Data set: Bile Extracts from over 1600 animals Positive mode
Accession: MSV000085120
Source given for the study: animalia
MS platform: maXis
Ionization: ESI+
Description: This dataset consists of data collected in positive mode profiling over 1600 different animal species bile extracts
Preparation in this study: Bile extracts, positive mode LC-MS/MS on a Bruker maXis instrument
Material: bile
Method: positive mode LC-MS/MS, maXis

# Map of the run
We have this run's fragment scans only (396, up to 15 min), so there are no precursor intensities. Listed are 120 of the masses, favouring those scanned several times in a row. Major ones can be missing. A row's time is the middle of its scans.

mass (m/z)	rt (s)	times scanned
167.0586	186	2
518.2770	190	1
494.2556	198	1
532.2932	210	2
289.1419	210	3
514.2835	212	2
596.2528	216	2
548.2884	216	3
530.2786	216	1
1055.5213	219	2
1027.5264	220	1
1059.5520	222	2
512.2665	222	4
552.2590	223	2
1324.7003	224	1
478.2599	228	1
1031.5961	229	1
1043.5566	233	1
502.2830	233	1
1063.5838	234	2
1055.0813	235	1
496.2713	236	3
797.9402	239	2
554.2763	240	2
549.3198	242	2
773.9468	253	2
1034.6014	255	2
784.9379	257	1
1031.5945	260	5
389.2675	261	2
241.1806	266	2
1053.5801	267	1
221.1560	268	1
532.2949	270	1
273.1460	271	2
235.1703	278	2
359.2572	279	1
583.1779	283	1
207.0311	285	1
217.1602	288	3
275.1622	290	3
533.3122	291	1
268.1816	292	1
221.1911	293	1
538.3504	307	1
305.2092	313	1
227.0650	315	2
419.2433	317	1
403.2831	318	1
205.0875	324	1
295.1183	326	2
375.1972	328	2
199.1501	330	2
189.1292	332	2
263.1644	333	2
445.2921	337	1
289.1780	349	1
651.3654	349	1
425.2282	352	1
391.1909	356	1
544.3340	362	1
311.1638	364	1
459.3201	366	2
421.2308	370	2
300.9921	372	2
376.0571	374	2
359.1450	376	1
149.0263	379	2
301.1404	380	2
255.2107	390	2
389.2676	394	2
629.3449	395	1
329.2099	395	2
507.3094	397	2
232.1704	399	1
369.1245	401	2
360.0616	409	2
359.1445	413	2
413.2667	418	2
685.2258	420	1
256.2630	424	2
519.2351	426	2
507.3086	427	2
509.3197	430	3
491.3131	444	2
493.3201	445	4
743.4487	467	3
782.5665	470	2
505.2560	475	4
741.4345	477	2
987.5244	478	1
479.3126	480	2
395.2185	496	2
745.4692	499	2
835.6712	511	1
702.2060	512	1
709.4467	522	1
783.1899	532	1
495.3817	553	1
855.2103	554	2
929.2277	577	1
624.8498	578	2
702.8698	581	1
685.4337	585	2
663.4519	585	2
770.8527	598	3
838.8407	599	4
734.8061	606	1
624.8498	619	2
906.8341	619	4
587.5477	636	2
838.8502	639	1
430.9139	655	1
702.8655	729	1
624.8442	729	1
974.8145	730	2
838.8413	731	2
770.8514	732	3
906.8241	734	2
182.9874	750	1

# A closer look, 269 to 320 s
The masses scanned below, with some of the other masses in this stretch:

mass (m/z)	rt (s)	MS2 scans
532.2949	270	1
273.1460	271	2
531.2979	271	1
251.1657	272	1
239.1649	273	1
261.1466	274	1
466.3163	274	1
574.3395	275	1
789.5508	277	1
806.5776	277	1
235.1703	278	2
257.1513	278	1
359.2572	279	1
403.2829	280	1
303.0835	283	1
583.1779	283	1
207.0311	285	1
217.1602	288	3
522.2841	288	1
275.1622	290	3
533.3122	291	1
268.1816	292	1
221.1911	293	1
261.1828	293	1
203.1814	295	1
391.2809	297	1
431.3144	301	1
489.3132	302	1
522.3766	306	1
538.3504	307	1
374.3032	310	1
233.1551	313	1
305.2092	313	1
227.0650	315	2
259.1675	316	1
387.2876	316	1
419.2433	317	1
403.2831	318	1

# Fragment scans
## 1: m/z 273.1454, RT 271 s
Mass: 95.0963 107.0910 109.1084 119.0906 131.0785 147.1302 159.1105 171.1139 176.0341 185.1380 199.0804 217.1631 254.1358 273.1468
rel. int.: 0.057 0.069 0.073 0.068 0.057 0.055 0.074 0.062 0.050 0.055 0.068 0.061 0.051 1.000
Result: Ion formula probably C15H22NaO3+. This ion alone may not settle the call.

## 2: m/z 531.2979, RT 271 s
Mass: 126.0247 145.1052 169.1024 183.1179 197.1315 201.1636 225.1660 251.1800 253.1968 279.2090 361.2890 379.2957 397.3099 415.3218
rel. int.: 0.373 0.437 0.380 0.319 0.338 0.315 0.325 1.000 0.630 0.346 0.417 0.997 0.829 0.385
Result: The ion is C27H47O8S+. Likely class: Steroids and steroid derivatives.
Annotated peaks: 145.1052 = C8H17S+; 169.1024 = C13H13+; 183.1179 = C14H15+; 197.1315 = C15H17+; 201.1636 = C15H21+; 251.1800 = C19H23+; 279.2090 = C21H27+; 415.3218 = C24H47O3S+ (C3O5 lost)

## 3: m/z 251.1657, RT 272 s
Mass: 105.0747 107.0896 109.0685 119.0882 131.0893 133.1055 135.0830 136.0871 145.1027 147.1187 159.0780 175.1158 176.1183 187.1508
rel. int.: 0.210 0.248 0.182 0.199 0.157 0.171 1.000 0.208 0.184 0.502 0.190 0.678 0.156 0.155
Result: Ion C15H23O3+, likely [M+H]+ of C15H22O3; structure open.

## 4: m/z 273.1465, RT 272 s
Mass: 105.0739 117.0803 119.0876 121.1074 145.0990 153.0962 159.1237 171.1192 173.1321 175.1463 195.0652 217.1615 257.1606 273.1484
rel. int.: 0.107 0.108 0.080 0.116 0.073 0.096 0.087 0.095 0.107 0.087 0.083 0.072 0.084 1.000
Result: Elutes with scan 3, and together they fit one molecule, C15H22O3, as [M+H]+ there and [M+Na]+ here. The ion is then C15H22NaO3+.

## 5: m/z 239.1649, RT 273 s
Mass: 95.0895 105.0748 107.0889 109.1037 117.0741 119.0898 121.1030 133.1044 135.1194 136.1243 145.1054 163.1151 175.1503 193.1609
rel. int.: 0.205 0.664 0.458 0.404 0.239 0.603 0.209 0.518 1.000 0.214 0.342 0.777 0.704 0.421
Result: Ion formula probably C14H23O3+. Much of the strong signal is not assigned to this ion.

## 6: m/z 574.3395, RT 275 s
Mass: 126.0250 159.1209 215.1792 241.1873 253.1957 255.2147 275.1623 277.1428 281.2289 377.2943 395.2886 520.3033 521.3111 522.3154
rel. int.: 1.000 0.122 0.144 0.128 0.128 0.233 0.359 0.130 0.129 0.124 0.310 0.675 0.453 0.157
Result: Ion formula probably C29H52NO8S+. Likely class: Steroids and steroid derivatives.
Annotated peaks: 159.1209 = C9H19S+; 215.1792 = C16H23+; 253.1957 = C19H25+; 277.1428 = C16H21O4+; 521.3111 = C26H49O8S+ (C3H3N lost)

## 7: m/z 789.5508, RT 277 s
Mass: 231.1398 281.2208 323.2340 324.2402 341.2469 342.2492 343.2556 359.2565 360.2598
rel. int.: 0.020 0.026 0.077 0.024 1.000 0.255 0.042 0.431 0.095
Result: The ion is C46H77O10+. Likely class: Steroids and steroid derivatives.
Annotated peaks: 341.2469 = C23H33O2+; 359.2565 = C23H35O3+

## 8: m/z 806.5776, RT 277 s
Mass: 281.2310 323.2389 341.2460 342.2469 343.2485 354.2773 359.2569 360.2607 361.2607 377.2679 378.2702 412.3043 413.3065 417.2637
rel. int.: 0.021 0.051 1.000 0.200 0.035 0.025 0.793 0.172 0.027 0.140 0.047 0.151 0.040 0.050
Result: Ion formula probably C46H80NO10+. This ion alone may not settle the call.
Annotated peaks: 323.2389 = C23H31O+; 341.2460 = C23H33O2+; 359.2569 = C23H35O3+; 377.2679 = C23H37O4+

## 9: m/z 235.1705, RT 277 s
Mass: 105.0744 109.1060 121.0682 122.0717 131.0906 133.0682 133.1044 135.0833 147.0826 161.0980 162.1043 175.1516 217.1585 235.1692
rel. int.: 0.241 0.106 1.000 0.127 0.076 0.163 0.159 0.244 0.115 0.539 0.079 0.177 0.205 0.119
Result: The ion is C15H23O2+. Much of the strong signal is not assigned to this ion.

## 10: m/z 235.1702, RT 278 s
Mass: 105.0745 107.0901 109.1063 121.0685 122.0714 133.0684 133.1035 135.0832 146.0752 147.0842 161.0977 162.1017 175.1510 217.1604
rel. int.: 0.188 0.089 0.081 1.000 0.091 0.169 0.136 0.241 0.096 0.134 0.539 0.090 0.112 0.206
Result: The ion is C15H23O2+. Much of the strong signal is not assigned to this ion.

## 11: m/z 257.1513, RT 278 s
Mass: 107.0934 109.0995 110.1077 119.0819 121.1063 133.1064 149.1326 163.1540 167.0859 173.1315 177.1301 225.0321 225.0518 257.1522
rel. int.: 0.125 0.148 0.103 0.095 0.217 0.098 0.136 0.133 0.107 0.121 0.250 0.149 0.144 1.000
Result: The ion is C15H22NaO2+. This ion alone may not settle the call.

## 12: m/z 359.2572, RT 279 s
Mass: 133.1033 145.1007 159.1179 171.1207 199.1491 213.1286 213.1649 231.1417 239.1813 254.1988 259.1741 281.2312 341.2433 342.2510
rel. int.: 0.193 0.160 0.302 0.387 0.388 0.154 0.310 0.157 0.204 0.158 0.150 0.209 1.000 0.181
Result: [M+H-2H2O]+ of C23H38O5, probably Norcholic acid, CC(CC(=O)O)C1CCC2C3C(O)CC4CC(O)CCC4(C)C3CC(O)C12C.

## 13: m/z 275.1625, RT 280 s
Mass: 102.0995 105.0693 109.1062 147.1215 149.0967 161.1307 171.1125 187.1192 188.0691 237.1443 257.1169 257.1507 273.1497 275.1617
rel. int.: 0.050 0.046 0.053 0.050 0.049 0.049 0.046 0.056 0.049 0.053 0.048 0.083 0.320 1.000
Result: Ion formula probably C15H24NaO3+. This ion alone may not settle the call.

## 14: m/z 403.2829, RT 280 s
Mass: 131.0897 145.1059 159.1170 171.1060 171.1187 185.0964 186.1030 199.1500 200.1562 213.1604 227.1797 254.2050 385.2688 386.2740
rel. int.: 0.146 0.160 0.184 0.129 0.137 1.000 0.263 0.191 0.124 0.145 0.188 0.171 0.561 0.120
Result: The ion is C25H39O4+. Likely class: Steroids and steroid derivatives.
Annotated peaks: 159.1170 = C12H15+; 171.1187 = C13H15+; 185.0964 = C13H13O+; 199.1500 = C15H19+; 227.1797 = C17H23+ (C8H16O4 lost)

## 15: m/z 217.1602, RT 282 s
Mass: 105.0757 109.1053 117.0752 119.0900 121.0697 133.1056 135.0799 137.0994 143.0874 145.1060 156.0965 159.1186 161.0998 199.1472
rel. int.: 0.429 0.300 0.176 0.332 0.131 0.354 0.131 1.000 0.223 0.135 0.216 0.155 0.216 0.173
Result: Ion formula probably C15H21O+. Much of the strong signal is not assigned to this ion.

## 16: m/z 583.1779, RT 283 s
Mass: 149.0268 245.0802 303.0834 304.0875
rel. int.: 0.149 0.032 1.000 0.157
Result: The ion is C28H32NaO12+. Likely class: Benzene and substituted derivatives.

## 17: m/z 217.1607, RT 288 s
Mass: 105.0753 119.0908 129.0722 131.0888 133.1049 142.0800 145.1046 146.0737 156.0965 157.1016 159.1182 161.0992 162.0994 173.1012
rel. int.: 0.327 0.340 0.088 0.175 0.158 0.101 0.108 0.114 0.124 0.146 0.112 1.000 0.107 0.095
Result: Ion formula probably C15H21O+. Much of the strong signal is not assigned to this ion.

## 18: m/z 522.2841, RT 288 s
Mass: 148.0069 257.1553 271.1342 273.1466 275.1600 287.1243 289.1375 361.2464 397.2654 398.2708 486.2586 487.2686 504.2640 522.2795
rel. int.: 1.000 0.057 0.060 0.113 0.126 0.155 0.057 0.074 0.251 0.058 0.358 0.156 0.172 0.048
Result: Ion C26H45NNaO6S+, likely [M+Na]+ of C26H45NO6S; structure open.
Chance of each structure for C26H45NO6S [M+Na]+: Taurodeoxycholic acid, CC(CCC(=O)NCCS(=O)(=O)O)C1CCC2C3CCC4CC(O)CCC4(C)C3CC(O)C12C 28%; Taurochenodeoxycholic acid, CC(CCC(=O)NCCS(=O)(=O)O)C1CCC2C3C(O)CC4CC(O)CCC4(C)C3CCC12C 5%; CC(CCC(=O)NCCS(=O)(=O)O)C1CCC2C1C(C)CC1C2C(O)CC2CC(O)CCC21C 3%; not listed 64%
Annotated peaks: 148.0069 = C4H6NO3S+; 273.1466 = C15H22NaO3+; 275.1600 = C15H24NaO3+; 287.1243 = C15H20NaO4+; 397.2654 = C19H41O6S+ (C7H4NNa lost)

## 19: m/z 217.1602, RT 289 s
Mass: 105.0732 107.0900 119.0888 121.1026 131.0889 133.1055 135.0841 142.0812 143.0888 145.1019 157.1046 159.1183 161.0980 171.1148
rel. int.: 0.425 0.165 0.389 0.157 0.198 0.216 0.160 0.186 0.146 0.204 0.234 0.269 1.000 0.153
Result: Ion formula probably C15H21O+. Much of the strong signal is not assigned to this ion.

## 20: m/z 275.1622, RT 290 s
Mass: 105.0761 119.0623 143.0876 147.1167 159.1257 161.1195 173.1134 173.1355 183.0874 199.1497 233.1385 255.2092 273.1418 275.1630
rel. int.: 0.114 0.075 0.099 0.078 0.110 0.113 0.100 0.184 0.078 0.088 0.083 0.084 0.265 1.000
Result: No formula scored well. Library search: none.

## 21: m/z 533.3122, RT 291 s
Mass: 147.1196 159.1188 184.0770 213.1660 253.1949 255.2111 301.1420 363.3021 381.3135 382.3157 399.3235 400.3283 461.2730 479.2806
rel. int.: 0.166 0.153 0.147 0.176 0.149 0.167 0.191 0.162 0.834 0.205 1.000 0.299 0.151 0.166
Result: The ion is C27H49O8S+. Much of the strong signal is not assigned to this ion.

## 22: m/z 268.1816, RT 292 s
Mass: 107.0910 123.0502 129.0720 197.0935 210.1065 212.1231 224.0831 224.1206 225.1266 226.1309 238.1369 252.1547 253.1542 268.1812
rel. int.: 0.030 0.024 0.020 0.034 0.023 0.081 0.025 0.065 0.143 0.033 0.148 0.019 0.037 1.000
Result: Tentative formulas, best first: C16H27ClN+, score 0.08. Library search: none.

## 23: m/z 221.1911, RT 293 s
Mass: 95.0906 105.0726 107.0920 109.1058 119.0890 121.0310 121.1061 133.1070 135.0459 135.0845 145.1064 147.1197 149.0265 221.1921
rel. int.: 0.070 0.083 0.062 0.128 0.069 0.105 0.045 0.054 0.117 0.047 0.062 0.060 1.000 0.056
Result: Ion formula probably C15H25O+. This scan alone may not settle the call. Much of the strong signal is not assigned to this ion.

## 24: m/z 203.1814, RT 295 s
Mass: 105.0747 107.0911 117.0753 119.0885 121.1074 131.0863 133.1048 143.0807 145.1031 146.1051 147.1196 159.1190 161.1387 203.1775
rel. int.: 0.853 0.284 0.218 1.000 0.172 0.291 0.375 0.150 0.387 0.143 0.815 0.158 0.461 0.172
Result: The ion is C15H23+. Much of the strong signal is not assigned to this ion.

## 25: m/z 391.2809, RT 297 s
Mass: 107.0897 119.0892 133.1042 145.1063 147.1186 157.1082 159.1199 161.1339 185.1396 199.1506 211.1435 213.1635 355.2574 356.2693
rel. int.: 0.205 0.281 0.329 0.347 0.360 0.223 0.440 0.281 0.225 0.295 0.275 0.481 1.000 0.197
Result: Ion formula probably C24H39O4+. Much of the strong signal is not assigned to this ion.

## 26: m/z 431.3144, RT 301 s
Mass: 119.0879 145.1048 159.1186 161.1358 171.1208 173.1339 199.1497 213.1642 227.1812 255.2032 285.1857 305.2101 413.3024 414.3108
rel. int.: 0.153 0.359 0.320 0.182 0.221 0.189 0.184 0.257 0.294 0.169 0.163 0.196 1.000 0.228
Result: Likely CC(CCCC(CO)C(=O)O)C1CCC2C3C(O)CC4CC(O)CCC4(C)C3CC(O)C12C or a close isomer (C27H46O6, [M+H-2H2O]+). Likely class: Steroids and steroid derivatives.
Chance of each structure for C27H46O6 [M+H-2H2O]+: CC(CCCC(CO)C(=O)O)C1CCC2C3C(O)CC4CC(O)CCC4(C)C3CC(O)C12C 31%; CC(CCC(O)C(C)C(=O)O)C1CCC2C3C(O)CC4CC(O)CCC4(C)C3CC(O)C12C 7%; CC(CC(O)CC(C)C1CCC2C3C(O)CC4CC(O)CCC4(C)C3CC(O)C12C)C(=O)O 4%; not listed 58%
Annotated peaks: 119.0879 = C9H11+; 159.1186 = C12H15+; 173.1339 = C13H17+; 199.1497 = C15H19+; 213.1642 = C16H21+; 227.1812 = C17H23+; 285.1857 = C19H25O2+ (C8H18O2 lost); 305.2101 = C19H29O3+ (C8H14O lost); 413.3024 = C27H41O3+ (H2O lost)

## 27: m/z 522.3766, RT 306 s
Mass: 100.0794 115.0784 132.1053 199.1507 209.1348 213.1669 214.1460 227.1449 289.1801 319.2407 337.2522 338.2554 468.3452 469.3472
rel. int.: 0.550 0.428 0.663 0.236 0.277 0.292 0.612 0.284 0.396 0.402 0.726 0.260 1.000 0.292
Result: [M+H]+ of C30H51NO6: Leucocholic acid, CC(C)CC(NC(=O)CCC(C)C1CCC2C3C(O)CC4CC(O)CCC4(C)C3CC(O)C12C)C(=O)O, or an isomer much like it. Likely class: Steroids and steroid derivatives.
Chance of each structure for C30H51NO6 [M+H]+: Leucocholic acid, CC(C)CC(NC(=O)CCC(C)C1CCC2C3C(O)CC4CC(O)CCC4(C)C3CC(O)C12C)C(=O)O 15%; Ile-CA, CCC(C)C(NC(=O)CCC(C)C1CCC2C3C(O)CC4CC(O)CCC4(C)C3CC(O)C12C)C(=O)O 5%; not listed 80%
Annotated peaks: 199.1507 = C15H19+; 209.1348 = C16H17+; 213.1669 = C16H21+; 214.1460 = C11H20NO3+; 227.1449 = C16H19O+; 289.1801 = C18H25O3+; 468.3452 = C30H46NO3+ (3 H2O lost)

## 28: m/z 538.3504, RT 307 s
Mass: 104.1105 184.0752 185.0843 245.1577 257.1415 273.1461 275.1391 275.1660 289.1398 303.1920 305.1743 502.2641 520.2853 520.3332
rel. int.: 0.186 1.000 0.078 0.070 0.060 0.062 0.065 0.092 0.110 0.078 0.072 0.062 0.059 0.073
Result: Ion formula probably C26H53NO8P+. Likely class: Glycerophospholipids.
Annotated peaks: 245.1577 = C16H21O2+; 257.1415 = C13H21O5+; 273.1461 = C10H26O6P+; 275.1660 = C17H23O3+

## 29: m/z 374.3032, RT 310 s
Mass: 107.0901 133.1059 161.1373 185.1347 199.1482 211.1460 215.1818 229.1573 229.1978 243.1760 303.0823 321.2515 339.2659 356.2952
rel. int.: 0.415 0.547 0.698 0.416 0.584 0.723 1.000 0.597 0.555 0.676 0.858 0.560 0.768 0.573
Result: Ion formula probably C24H40NO2+. Much of the strong signal is not assigned to this ion.

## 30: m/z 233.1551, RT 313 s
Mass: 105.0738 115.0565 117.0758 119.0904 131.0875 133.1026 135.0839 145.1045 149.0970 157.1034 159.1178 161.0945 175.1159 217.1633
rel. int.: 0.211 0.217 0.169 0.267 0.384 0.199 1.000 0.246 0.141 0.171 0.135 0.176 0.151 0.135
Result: Ion formula probably C15H21O2+. Much of the strong signal is not assigned to this ion.

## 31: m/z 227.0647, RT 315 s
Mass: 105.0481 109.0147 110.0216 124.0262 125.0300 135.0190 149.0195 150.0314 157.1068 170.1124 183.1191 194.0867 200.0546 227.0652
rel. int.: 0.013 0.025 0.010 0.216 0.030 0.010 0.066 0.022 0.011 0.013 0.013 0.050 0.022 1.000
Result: Neutral losses: HCN to 200.0546, C6H6 to 149.0195. Tentative formulas, best first: C9H11N2O5+, score 0.25. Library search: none.

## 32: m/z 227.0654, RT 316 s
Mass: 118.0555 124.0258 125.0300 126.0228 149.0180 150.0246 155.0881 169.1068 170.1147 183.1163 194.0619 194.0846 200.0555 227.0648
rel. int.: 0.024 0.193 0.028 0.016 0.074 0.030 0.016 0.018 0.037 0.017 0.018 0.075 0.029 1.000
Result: Neutral losses: HCN to 200.0555, C6H6 to 149.0180. No formula scored well. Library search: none.

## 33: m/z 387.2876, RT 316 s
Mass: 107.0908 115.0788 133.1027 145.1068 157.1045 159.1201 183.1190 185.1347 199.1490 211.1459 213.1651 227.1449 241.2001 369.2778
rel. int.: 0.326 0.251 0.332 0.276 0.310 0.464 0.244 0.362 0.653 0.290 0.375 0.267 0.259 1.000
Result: [M+H-2H2O]+ of C25H42O5, probably Cholic Acid, Methyl Ester, COC(=O)CCC(C)C1CCC2C3C(O)CC4CC(O)CCC4(C)C3CC(O)C12C. Likely class: Steroids and steroid derivatives.
Chance of each structure for C25H42O5 [M+H-2H2O]+: Cholic Acid, Methyl Ester, COC(=O)CCC(C)C1CCC2C3C(O)CC4CC(O)CCC4(C)C3CC(O)C12C 89%; not listed 11%
Annotated peaks: 133.1027 = C10H13+; 183.1190 = C14H15+; 185.1347 = C14H17+; 199.1490 = C15H19+ (C10H20O3 lost); 213.1651 = C16H21+ (C9H18O3 lost); 227.1449 = C16H19O+ (C9H20O2 lost); 369.2778 = C25H37O2+ (H2O lost)

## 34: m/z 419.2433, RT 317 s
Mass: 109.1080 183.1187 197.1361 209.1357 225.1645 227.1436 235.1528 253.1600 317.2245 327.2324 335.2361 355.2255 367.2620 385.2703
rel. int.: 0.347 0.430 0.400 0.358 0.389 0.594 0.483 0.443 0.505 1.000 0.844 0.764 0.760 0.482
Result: Ion formula probably C24H35O6+.
Chance of each structure for C24H38O8 [M+H-2H2O]+: Rhodojaponin IV, CC(=O)OC1C2CCC3C(C)(O)C4CC(O)C(C)(C)C4(O)C(OC(C)=O)CC13CC2(C)O 10%; not listed 90%
Annotated peaks: 183.1187 = C14H15+; 209.1357 = C16H17+; 225.1645 = C17H21+ (C7H14O6 lost); 227.1436 = C16H19O+ (C8H16O5 lost); 235.1528 = C11H23O5+ (C13H12O lost); 253.1600 = C18H21O+ (C6H14O5 lost); 327.2324 = C22H31O2+ (C2H4O4 lost); 355.2255 = C23H31O3+ (CH2O2 + H2O lost)

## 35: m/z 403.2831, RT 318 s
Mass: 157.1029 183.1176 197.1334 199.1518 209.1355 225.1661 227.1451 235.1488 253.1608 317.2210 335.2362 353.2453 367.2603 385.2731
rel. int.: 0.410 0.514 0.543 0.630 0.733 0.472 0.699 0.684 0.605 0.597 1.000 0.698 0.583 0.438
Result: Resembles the [M+H-2H2O]+ spectrum of 1beta-Hydroxycholic acid (CC(CCC(=O)O)C1CCC2C3C(O)CC4CC(O)CC(O)C4(C)C3CC(O)C12C, m/z 389.2686); the precursor differs by +CH2. That gives C25H39O4+. The formula is firmer than the structure.
Annotated peaks: 157.1029 = C12H13+; 183.1176 = C14H15+; 197.1334 = C15H17+; 209.1355 = C16H17+; 225.1661 = C17H21+ (C8H18O4 lost); 227.1451 = C16H19O+ (C9H20O3 lost); 335.2362 = C24H31O+; 353.2453 = C24H33O2+; 385.2731 = C25H37O3+ (H2O lost)

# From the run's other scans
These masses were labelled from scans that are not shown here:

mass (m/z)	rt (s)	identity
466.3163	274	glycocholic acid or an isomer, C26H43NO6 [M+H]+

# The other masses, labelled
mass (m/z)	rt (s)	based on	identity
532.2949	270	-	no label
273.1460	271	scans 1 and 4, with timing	probably [M+Na]+ of the molecule that gives 251.1657 (C15H22O3)
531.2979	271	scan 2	C27H47O8S+
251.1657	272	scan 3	probably C15H22O3 [M+H]+
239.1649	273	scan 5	tentatively C14H23O3+ (the spectrum may be mixed)
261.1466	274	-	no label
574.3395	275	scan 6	tentatively C29H52NO8S+
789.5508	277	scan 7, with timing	probably [2M+H]+ of the molecule that gives 359.2572 (likely Norcholic acid)
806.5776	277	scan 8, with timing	probably [2M+NH4]+ of the molecule that gives 359.2572 (likely Norcholic acid)
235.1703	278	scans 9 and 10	probably C15H23O2+ (the spectrum may be mixed)
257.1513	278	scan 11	probably C15H22NaO2+
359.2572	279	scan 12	likely Norcholic acid, C23H38O5 [M+H-2H2O]+
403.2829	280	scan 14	C25H39O4+
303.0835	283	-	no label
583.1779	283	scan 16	C28H32NaO12+
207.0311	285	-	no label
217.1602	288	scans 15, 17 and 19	tentatively C15H21O+ (the spectrum may be mixed)
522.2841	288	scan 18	probably C26H45NO6S [M+Na]+
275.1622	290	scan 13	tentatively C15H24NaO3+
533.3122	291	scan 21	probably C27H49O8S+ (the spectrum may be mixed)
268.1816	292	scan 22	no label
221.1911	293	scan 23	tentatively C15H25O+ (the spectrum may be mixed)
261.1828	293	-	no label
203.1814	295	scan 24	probably C15H23+ (the spectrum may be mixed)
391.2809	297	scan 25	tentatively C24H39O4+ (the spectrum may be mixed)
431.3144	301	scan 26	likely CC(CCCC(CO)C(=O)O)C1CCC2C3C(O)CC4CC(O)CCC4(C)C3CC(O)C12C or an isomer, C27H46O6 [M+H-2H2O]+
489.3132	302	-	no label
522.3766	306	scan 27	Leucocholic acid or an isomer, C30H51NO6 [M+H]+
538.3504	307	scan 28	tentatively C26H53NO8P+
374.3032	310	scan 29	tentatively C24H40NO2+ (the spectrum may be mixed)
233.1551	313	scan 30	tentatively C15H21O2+ (the spectrum may be mixed)
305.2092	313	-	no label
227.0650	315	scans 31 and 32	no label
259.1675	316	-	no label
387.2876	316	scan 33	likely Cholic Acid, Methyl Ester, C25H42O5 [M+H-2H2O]+
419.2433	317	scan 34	tentatively C24H35O6+
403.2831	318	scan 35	C25H39O4+

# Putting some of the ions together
- At 272 s, 2 masses probably come from one molecule, C15H22O3: 251.1657 [M+H]+ and 273.1460 [M+Na]+.
- At 279 s, 3 masses probably come from one molecule, likely Norcholic acid (C23H38O5): 359.2572 [M+H-2H2O]+, 789.5508 [2M+H]+ and 806.5776 [2M+NH4]+.